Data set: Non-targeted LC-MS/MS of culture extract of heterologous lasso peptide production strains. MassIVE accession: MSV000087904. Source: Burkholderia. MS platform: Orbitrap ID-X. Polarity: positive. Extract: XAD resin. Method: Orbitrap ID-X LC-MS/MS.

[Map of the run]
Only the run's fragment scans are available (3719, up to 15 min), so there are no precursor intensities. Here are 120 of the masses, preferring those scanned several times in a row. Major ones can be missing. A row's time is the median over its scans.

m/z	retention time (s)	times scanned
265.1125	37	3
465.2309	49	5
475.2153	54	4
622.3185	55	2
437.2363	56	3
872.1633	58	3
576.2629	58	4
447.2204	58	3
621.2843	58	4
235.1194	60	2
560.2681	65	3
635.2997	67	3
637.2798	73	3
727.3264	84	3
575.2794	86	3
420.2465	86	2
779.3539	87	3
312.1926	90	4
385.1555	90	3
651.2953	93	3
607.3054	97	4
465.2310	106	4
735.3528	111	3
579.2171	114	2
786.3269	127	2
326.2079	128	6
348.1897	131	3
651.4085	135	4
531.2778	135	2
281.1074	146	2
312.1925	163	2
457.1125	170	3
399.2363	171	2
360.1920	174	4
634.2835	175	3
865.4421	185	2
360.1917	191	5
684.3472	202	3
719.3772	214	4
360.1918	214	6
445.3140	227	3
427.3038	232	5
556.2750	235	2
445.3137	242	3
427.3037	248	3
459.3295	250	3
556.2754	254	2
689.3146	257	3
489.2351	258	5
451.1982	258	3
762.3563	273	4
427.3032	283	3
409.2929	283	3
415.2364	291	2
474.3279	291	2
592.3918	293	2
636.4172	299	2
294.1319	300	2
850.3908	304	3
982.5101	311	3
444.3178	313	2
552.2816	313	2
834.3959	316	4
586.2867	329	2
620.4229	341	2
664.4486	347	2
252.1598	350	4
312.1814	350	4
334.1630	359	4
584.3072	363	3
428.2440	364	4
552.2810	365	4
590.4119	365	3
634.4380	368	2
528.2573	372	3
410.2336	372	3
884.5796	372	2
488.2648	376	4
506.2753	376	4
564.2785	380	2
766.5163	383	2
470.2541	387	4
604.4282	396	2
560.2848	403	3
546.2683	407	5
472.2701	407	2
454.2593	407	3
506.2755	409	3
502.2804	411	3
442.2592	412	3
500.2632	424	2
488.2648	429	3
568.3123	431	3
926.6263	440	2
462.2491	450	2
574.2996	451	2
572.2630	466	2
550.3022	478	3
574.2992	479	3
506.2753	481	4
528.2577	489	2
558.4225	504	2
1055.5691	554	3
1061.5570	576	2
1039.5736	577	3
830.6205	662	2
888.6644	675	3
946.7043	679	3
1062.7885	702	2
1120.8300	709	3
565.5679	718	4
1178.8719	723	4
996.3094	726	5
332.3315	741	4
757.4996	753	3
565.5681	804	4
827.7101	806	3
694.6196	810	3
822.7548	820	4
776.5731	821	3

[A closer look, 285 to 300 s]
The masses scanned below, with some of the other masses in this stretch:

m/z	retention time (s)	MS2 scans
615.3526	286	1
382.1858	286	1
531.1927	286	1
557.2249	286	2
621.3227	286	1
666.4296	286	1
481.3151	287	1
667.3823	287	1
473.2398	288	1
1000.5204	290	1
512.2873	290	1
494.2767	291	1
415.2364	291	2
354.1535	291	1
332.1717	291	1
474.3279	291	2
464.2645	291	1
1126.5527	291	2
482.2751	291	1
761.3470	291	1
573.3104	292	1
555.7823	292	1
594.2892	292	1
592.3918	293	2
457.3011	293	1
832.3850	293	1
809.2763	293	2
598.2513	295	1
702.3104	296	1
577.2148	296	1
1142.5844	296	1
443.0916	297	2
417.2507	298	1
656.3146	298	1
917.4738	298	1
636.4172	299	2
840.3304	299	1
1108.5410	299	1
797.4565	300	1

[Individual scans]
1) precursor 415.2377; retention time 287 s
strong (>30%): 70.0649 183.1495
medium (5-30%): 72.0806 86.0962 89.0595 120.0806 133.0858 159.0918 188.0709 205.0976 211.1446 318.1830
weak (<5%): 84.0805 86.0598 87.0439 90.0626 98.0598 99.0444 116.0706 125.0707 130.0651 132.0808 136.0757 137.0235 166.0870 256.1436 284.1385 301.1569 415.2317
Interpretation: By mass alone: 159.0918 C10H11N2+, 120.0806 C8H10N+, 89.0595 C4H9O2+, 86.0962 C5H12N+, 72.0806 C4H10N+, 70.0649 C4H8N+.

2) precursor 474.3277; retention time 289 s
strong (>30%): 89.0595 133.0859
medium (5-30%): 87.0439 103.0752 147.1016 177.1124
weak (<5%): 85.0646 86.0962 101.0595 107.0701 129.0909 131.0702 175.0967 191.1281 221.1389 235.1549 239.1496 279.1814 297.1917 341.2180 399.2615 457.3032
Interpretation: Ion C21H48NO10+, likely [M+NH4]+ of C21H44O10; structure open. Estimated probability 0.98. Likely class: Organooxygen compounds.
Fragment ions: 191.1281 = C9H19O4+ | 177.1124 = C8H17O4+ | 147.1016 = C7H15O3+ | 103.0752 = C5H11O2+ | 89.0595 = C4H9O2+ | 87.0439 = C4H7O2+
Candidates for C21H44O10 [M+NH4]+, with the chance of each: 0.12 CCOCCOCCOCCOCCOCCOCCOCCOCCOCCOC | 0.88 something else

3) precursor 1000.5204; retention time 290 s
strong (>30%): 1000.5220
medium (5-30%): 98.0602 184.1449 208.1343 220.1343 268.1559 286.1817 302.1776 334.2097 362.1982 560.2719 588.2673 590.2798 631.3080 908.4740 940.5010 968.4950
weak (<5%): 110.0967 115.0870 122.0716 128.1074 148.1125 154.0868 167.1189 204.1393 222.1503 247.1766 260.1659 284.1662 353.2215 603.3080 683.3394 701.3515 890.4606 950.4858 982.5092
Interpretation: Losses from the precursor: H2O to 982.5092, CH4O to 968.4950, C2H4O2 to 940.5010. By mass alone: 154.0868 C8H12NO2+, 148.1125 C10H14N+, 128.1074 C7H14NO+, 122.0716 C6H8N3+, 115.0870 C5H11N2O+, 110.0967 C7H12N+, 98.0602 C5H8NO+.

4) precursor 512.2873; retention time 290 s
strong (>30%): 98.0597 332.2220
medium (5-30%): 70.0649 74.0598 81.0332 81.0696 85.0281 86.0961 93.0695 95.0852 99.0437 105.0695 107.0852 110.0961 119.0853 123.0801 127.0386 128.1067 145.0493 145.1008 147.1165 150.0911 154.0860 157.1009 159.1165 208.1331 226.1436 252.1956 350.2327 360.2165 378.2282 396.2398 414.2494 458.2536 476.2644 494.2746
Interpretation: Ion formula C26H42NO9+; adduct and structure open. Estimated probability 1.00.
Fragment ions: 494.2746 = C26H40NO8+ (loss of H2O) | 476.2644 = C26H38NO7+ (loss of 2 H2O) | 458.2536 = C26H36NO6+ (loss of 3 H2O) | 414.2494 = C21H36NO7+ (loss of C5H6O2) | 396.2398 = C21H34NO6+ (loss of C5H8O3) | 378.2282 = C21H32NO5+ (loss of C5H10O4) | 360.2165 = C21H30NO4+ (loss of C5H12O5) | 350.2327 = C20H32NO4+ (loss of C6H10O5) | 332.2220 = C20H30NO3+ (loss of C6H12O6) | 252.1956 = C15H26NO2+ | 226.1436 = C12H20NO3+ | 208.1331 = C12H18NO2+ | 159.1165 = C12H15+ | 157.1009 = C12H13+ | 154.0860 = C8H12NO2+ | 150.0911 = C9H12NO+ | 147.1165 = C11H15+ | 145.1008 = C11H13+ | 145.0493 = C6H9O4+ | 128.1067 = C7H14NO+ | 127.0386 = C6H7O3+ | 123.0801 = C8H11O+ | 119.0853 = C9H11+ | 110.0961 = C7H12N+ | 107.0852 = C8H11+ | 105.0695 = C8H9+ | 99.0437 = C5H7O2+ | 98.0597 = C5H8NO+ | 95.0852 = C7H11+ | 93.0695 = C7H9+ | 86.0961 = C5H12N+ | 85.0281 = C4H5O2+ | 81.0696 = C6H9+ | 81.0332 = C5H5O+ | 74.0598 = C3H8NO+ | 70.0649 = C4H8N+

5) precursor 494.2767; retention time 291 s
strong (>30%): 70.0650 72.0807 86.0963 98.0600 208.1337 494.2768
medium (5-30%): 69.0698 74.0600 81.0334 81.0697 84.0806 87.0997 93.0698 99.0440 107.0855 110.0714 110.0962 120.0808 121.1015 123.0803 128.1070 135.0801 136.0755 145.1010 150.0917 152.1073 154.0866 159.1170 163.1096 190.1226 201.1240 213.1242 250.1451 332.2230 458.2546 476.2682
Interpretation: Ion formula C26H40NO8+; adduct and structure open. This ion alone may not settle the call. Estimated probability 0.94.
Fragment ions: 494.2768 = C26H40NO8+ precursor | 458.2546 = C26H36NO6+ (loss of 2 H2O) | 332.2230 = C20H30NO3+ (loss of C6H10O5) | 208.1337 = C12H18NO2+ | 190.1226 = C12H16NO+ | 159.1170 = C12H15+ | 154.0866 = C8H12NO2+ | 152.1073 = C9H14NO+ | 150.0917 = C9H12NO+ | 145.1010 = C11H13+ | 136.0755 = C8H10NO+ | 135.0801 = C9H11O+ | 128.1070 = C7H14NO+ | 123.0803 = C8H11O+ | 121.1015 = C9H13+ | 120.0808 = C8H10N+ | 110.0962 = C7H12N+ | 107.0855 = C8H11+ | 99.0440 = C5H7O2+ | 98.0600 = C5H8NO+ | 93.0698 = C7H9+ | 86.0963 = C5H12N+ | 84.0806 = C5H10N+ | 81.0697 = C6H9+ | 81.0334 = C5H5O+ | 74.0600 = C3H8NO+ | 72.0807 = C4H10N+ | 70.0650 = C4H8N+ | 69.0698 = C5H9+

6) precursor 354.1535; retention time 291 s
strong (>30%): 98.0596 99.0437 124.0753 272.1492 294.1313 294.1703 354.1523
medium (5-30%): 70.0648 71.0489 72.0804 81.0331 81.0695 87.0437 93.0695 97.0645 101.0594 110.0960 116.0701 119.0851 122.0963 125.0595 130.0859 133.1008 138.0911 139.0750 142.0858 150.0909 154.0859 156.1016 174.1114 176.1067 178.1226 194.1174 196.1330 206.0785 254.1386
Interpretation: Formula candidates: C21H24NO2S+, score 0.11. Losses from the precursor: C2H4O2 to 294.1313. By mass alone: 122.0963 C8H12N+, 119.0851 C9H11+, 116.0701 C5H10NO2+, 110.0960 C7H12N+, 93.0695 C7H9+, 87.0437 C4H7O2+, 81.0695 C6H9+, 72.0804 C4H10N+, 70.0648 C4H8N+.

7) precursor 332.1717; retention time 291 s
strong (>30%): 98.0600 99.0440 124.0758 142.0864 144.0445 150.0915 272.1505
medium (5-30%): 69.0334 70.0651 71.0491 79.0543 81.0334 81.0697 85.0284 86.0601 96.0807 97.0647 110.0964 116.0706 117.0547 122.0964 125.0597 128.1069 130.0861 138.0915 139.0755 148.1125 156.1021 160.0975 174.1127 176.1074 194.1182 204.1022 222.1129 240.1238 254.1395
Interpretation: Losses from the precursor: C2H4O2 to 272.1505. By mass alone: 174.1127 C8H16NO3+, 160.0975 C7H14NO3+, 156.1021 C8H14NO2+, 150.0915 C9H12NO+, 148.1125 C10H14N+, 142.0864 C7H12NO2+, 138.0915 C8H12NO+, 130.0861 C6H12NO2+, 128.1069 C7H14NO+, 125.0597 C7H9O2+, 124.0758 C7H10NO+, 122.0964 C8H12N+, 117.0547 C5H9O3+, 116.0706 C5H10NO2+, 110.0964 C7H12N+, 99.0440 C5H7O2+, 98.0600 C5H8NO+, 97.0647 C6H9O+, 96.0807 C6H10N+, 86.0601 C4H8NO+, 85.0284 C4H5O2+, 81.0697 C6H9+, 81.0334 C5H5O+, 79.0543 C6H7+, 71.0491 C4H7O+, 70.0651 C4H8N+, 69.0334 C4H5O+.

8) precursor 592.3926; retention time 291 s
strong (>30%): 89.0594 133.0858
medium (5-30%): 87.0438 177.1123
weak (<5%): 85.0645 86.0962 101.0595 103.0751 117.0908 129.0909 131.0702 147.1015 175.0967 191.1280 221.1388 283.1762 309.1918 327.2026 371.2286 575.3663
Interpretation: Ion C26H58NO13+, likely [M+NH4]+ of C26H54O13; structure open. Estimated probability 0.76.
Fragment ions: 177.1123 = C8H17O4+ | 131.0702 = C6H11O3+ | 89.0594 = C4H9O2+ | 87.0438 = C4H7O2+
Candidates for C26H54O13 [M+NH4]+, with the chance of each: 0.43 CCOCCOCCOCCOCCOCCOCCOCCOCCOCCOCCOCCOCCO | 0.05 OCCOCCOCCOCCOCCOCCCCOCCOCCOCCOCCOCCOCCO | 0.52 something else

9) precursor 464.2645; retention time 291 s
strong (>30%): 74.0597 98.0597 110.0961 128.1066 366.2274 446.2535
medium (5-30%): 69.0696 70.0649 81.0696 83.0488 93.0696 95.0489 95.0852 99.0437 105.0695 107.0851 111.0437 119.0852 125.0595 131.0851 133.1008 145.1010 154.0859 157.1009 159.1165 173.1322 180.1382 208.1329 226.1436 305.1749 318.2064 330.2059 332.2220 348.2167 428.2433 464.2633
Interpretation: Ion formula C25H38NO7+; adduct and structure open. Estimated probability 0.98.
Fragment ions: 464.2633 = C25H38NO7+ precursor | 446.2535 = C25H36NO6+ (loss of H2O) | 428.2433 = C25H34NO5+ (loss of 2 H2O) | 366.2274 = C20H32NO5+ (loss of C5H6O2) | 348.2167 = C20H30NO4+ (loss of C5H8O3) | 332.2220 = C20H30NO3+ (loss of C5H8O4) | 330.2059 = C20H28NO3+ (loss of C5H10O4) | 318.2064 = C19H28NO3+ (loss of C6H10O4) | 305.1749 = C18H25O4+ (loss of C7H13NO3) | 226.1436 = C12H20NO3+ | 208.1329 = C12H18NO2+ | 180.1382 = C11H18NO+ | 173.1322 = C13H17+ | 159.1165 = C12H15+ | 157.1009 = C12H13+ | 154.0859 = C8H12NO2+ | 145.1010 = C11H13+ | 131.0851 = C10H11+ | 128.1066 = C7H14NO+ | 125.0595 = C7H9O2+ | 119.0852 = C9H11+ | 111.0437 = C6H7O2+ | 110.0961 = C7H12N+ | 107.0851 = C8H11+ | 105.0695 = C8H9+ | 99.0437 = C5H7O2+ | 98.0597 = C5H8NO+ | 95.0852 = C7H11+ | 95.0489 = C6H7O+ | 93.0696 = C7H9+ | 83.0488 = C5H7O+ | 81.0696 = C6H9+ | 74.0597 = C3H8NO+ | 70.0649 = C4H8N+ | 69.0696 = C5H9+

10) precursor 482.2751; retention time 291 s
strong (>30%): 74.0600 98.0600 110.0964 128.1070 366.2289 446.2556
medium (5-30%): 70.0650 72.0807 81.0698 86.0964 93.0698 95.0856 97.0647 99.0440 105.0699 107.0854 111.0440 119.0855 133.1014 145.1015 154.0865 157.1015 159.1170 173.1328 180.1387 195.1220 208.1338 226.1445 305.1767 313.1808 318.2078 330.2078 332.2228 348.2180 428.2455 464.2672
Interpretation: Tentative composition C25H40NO8+. This ion alone may not settle the call. Estimated probability 0.79.
Fragment ions: 446.2556 = C25H36NO6+ (loss of 2 H2O) | 366.2289 = C20H32NO5+ (loss of C5H8O3) | 348.2180 = C20H30NO4+ (loss of C5H10O4) | 332.2228 = C20H30NO3+ (loss of C5H10O5) | 330.2078 = C20H28NO3+ (loss of C5H12O5) | 318.2078 = C19H28NO3+ (loss of C6H12O5) | 226.1445 = C12H20NO3+ | 208.1338 = C12H18NO2+ | 195.1220 = C8H19O5+ | 180.1387 = C11H18NO+ | 173.1328 = C13H17+ | 159.1170 = C12H15+ | 157.1015 = C12H13+ | 154.0865 = C8H12NO2+ | 145.1015 = C11H13+ | 128.1070 = C7H14NO+ | 119.0855 = C9H11+ | 111.0440 = C6H7O2+ | 110.0964 = C7H12N+ | 107.0854 = C8H11+ | 105.0699 = C8H9+ | 99.0440 = C5H7O2+ | 98.0600 = C5H8NO+ | 97.0647 = C6H9O+ | 95.0856 = C7H11+ | 93.0698 = C7H9+ | 86.0964 = C5H12N+ | 81.0698 = C6H9+ | 74.0600 = C3H8NO+ | 72.0807 = C4H10N+ | 70.0650 = C4H8N+

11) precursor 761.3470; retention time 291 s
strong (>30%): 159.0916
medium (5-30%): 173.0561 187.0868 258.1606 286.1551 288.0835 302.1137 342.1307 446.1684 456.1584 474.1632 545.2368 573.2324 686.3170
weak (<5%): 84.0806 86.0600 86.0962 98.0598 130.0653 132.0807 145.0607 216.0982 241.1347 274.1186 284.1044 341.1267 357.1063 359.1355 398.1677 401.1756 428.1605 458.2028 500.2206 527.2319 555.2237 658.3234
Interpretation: By mass alone: 173.0561 C6H9N2O4+, 159.0916 C10H11N2+.

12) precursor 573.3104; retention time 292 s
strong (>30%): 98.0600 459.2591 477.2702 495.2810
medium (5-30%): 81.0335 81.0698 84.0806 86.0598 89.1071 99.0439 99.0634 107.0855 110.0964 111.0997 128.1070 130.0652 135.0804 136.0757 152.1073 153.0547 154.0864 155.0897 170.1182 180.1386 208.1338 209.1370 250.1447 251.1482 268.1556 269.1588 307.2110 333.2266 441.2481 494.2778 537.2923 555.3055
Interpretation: By mass alone: 170.1182 C9H16NO2+, 154.0864 C8H12NO2+, 153.0547 C8H9O3+, 152.1073 C9H14NO+, 136.0757 C8H10NO+, 135.0804 C9H11O+, 130.0652 C9H8N+, 128.1070 C7H14NO+, 110.0964 C7H12N+, 107.0855 C8H11+, 99.0439 C5H7O2+, 98.0600 C5H8NO+, 89.1071 C4H13N2+, 86.0598 C4H8NO+, 84.0806 C5H10N+, 81.0698 C6H9+, 81.0335 C5H5O+.

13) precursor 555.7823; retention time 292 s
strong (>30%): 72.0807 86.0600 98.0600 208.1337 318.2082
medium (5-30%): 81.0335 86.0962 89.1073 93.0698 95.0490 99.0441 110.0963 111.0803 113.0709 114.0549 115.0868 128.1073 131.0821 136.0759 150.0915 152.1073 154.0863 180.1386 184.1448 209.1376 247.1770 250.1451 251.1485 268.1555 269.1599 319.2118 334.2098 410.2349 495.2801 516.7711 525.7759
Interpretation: By mass alone: 154.0863 C8H12NO2+, 152.1073 C9H14NO+, 150.0915 C9H12NO+, 136.0759 C8H10NO+, 131.0821 C5H11N2O2+, 128.1073 C7H14NO+, 115.0868 C5H11N2O+, 114.0549 C5H8NO2+, 113.0709 C5H9N2O+, 111.0803 C7H11O+, 110.0963 C7H12N+, 99.0441 C5H7O2+, 98.0600 C5H8NO+, 95.0490 C6H7O+, 93.0698 C7H9+, 89.1073 C4H13N2+, 86.0962 C5H12N+, 86.0600 C4H8NO+, 81.0335 C5H5O+, 72.0807 C4H10N+.

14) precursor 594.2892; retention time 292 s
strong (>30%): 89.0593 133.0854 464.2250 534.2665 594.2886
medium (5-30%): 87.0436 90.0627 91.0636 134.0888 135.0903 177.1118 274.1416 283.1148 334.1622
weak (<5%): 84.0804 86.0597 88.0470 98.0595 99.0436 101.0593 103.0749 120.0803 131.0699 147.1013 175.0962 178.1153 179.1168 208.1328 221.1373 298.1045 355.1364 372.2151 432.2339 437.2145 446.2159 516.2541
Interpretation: Ion C28H45NNaO11+, likely [M+Na]+ of C28H45NO11; structure open. Estimated probability 0.84.
Fragment ions: 594.2886 = C28H45NNaO11+ precursor | 534.2665 = C26H41NNaO9+ (loss of C2H4O2) | 464.2250 = C22H35NNaO8+ (loss of C6H10O3) | 334.1622 = C16H25NNaO5+ | 283.1148 = C12H20NaO6+ | 274.1416 = C14H21NNaO3+ | 177.1118 = C8H17O4+ | 120.0803 = C8H10N+ | 98.0595 = C5H8NO+ | 89.0593 = C4H9O2+ | 87.0436 = C4H7O2+

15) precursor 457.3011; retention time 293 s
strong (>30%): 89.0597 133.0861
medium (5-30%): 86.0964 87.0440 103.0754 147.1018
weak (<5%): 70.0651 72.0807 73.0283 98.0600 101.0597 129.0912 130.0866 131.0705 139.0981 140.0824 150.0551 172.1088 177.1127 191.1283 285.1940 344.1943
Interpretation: Comes out with scan 2, and together they fit one molecule, C21H44O10, as [M+NH4]+ there and [M+H]+ here. The ion is then C21H45O10+.
Fragment ions: 147.1018 = C7H15O3+ | 103.0754 = C5H11O2+ | 101.0597 = C5H9O2+ | 89.0597 = C4H9O2+ | 87.0440 = C4H7O2+

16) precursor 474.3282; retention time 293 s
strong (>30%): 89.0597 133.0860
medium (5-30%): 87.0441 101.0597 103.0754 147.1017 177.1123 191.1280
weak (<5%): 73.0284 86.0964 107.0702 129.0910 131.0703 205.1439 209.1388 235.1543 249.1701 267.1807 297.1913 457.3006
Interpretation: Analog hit: undecaethylene glycol | OCCOCCOCCOCCOCCOCCOCCOCCOCCOCCOCCO | [M+NH4]+ | delta -46.0055 | -CH2O2. That gives C21H44O10 ([M+NH4]+). Treat the relationship as a lead only.
Fragment ions: 457.3006 = C21H45O10+ (loss of NH3) | 177.1123 = C8H17O4+ | 131.0703 = C6H11O3+ | 129.0910 = C7H13O2+ | 89.0597 = C4H9O2+ | 87.0441 = C4H7O2+

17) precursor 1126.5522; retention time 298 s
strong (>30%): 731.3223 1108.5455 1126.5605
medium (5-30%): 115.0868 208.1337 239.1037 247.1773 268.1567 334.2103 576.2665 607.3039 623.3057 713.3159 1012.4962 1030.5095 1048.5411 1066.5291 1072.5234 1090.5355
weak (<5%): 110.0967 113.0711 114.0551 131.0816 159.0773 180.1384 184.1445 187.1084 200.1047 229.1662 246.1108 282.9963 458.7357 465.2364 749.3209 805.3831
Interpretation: Losses from the precursor: C2H4O2 to 1066.5291. By mass alone: 115.0868 C5H11N2O+, 113.0711 C5H9N2O+.

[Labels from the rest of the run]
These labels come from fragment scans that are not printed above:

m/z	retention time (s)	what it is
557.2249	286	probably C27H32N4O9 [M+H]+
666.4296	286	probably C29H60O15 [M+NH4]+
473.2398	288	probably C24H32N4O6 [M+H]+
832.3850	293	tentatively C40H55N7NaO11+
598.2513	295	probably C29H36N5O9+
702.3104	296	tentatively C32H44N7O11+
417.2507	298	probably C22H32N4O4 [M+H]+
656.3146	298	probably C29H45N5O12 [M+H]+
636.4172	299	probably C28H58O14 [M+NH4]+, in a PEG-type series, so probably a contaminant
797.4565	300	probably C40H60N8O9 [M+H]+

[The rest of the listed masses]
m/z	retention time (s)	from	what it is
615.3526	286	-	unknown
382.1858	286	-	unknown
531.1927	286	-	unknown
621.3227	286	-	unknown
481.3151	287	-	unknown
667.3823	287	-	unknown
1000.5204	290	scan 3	unknown
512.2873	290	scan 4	C26H42NO9+
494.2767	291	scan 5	probably C26H40NO8+
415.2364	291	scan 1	unknown
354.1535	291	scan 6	unknown
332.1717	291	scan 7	unknown
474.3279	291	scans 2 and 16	probably C21H44O10 [M+NH4]+, in a PEG-type series, so probably a contaminant
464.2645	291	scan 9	C25H38NO7+
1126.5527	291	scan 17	unknown
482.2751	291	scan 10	tentatively C25H40NO8+
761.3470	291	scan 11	unknown
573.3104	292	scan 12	unknown
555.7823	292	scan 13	unknown
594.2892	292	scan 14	probably C28H45NO11 [M+Na]+
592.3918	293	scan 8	probably C26H54O13 [M+NH4]+, in a PEG-type series, so probably a contaminant
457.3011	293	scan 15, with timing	probably [M+H]+ of the molecule that gives 474.3279 (C21H44O10), in a PEG-type series, so probably a contaminant
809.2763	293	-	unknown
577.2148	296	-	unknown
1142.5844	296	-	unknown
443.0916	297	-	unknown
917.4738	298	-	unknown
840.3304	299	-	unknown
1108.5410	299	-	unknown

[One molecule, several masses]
- At 291 s, 2 masses probably come from one molecule, C21H44O10, in a PEG-type series, so probably a contaminant: 474.3279 [M+NH4]+ and 457.3011 [M+H]+.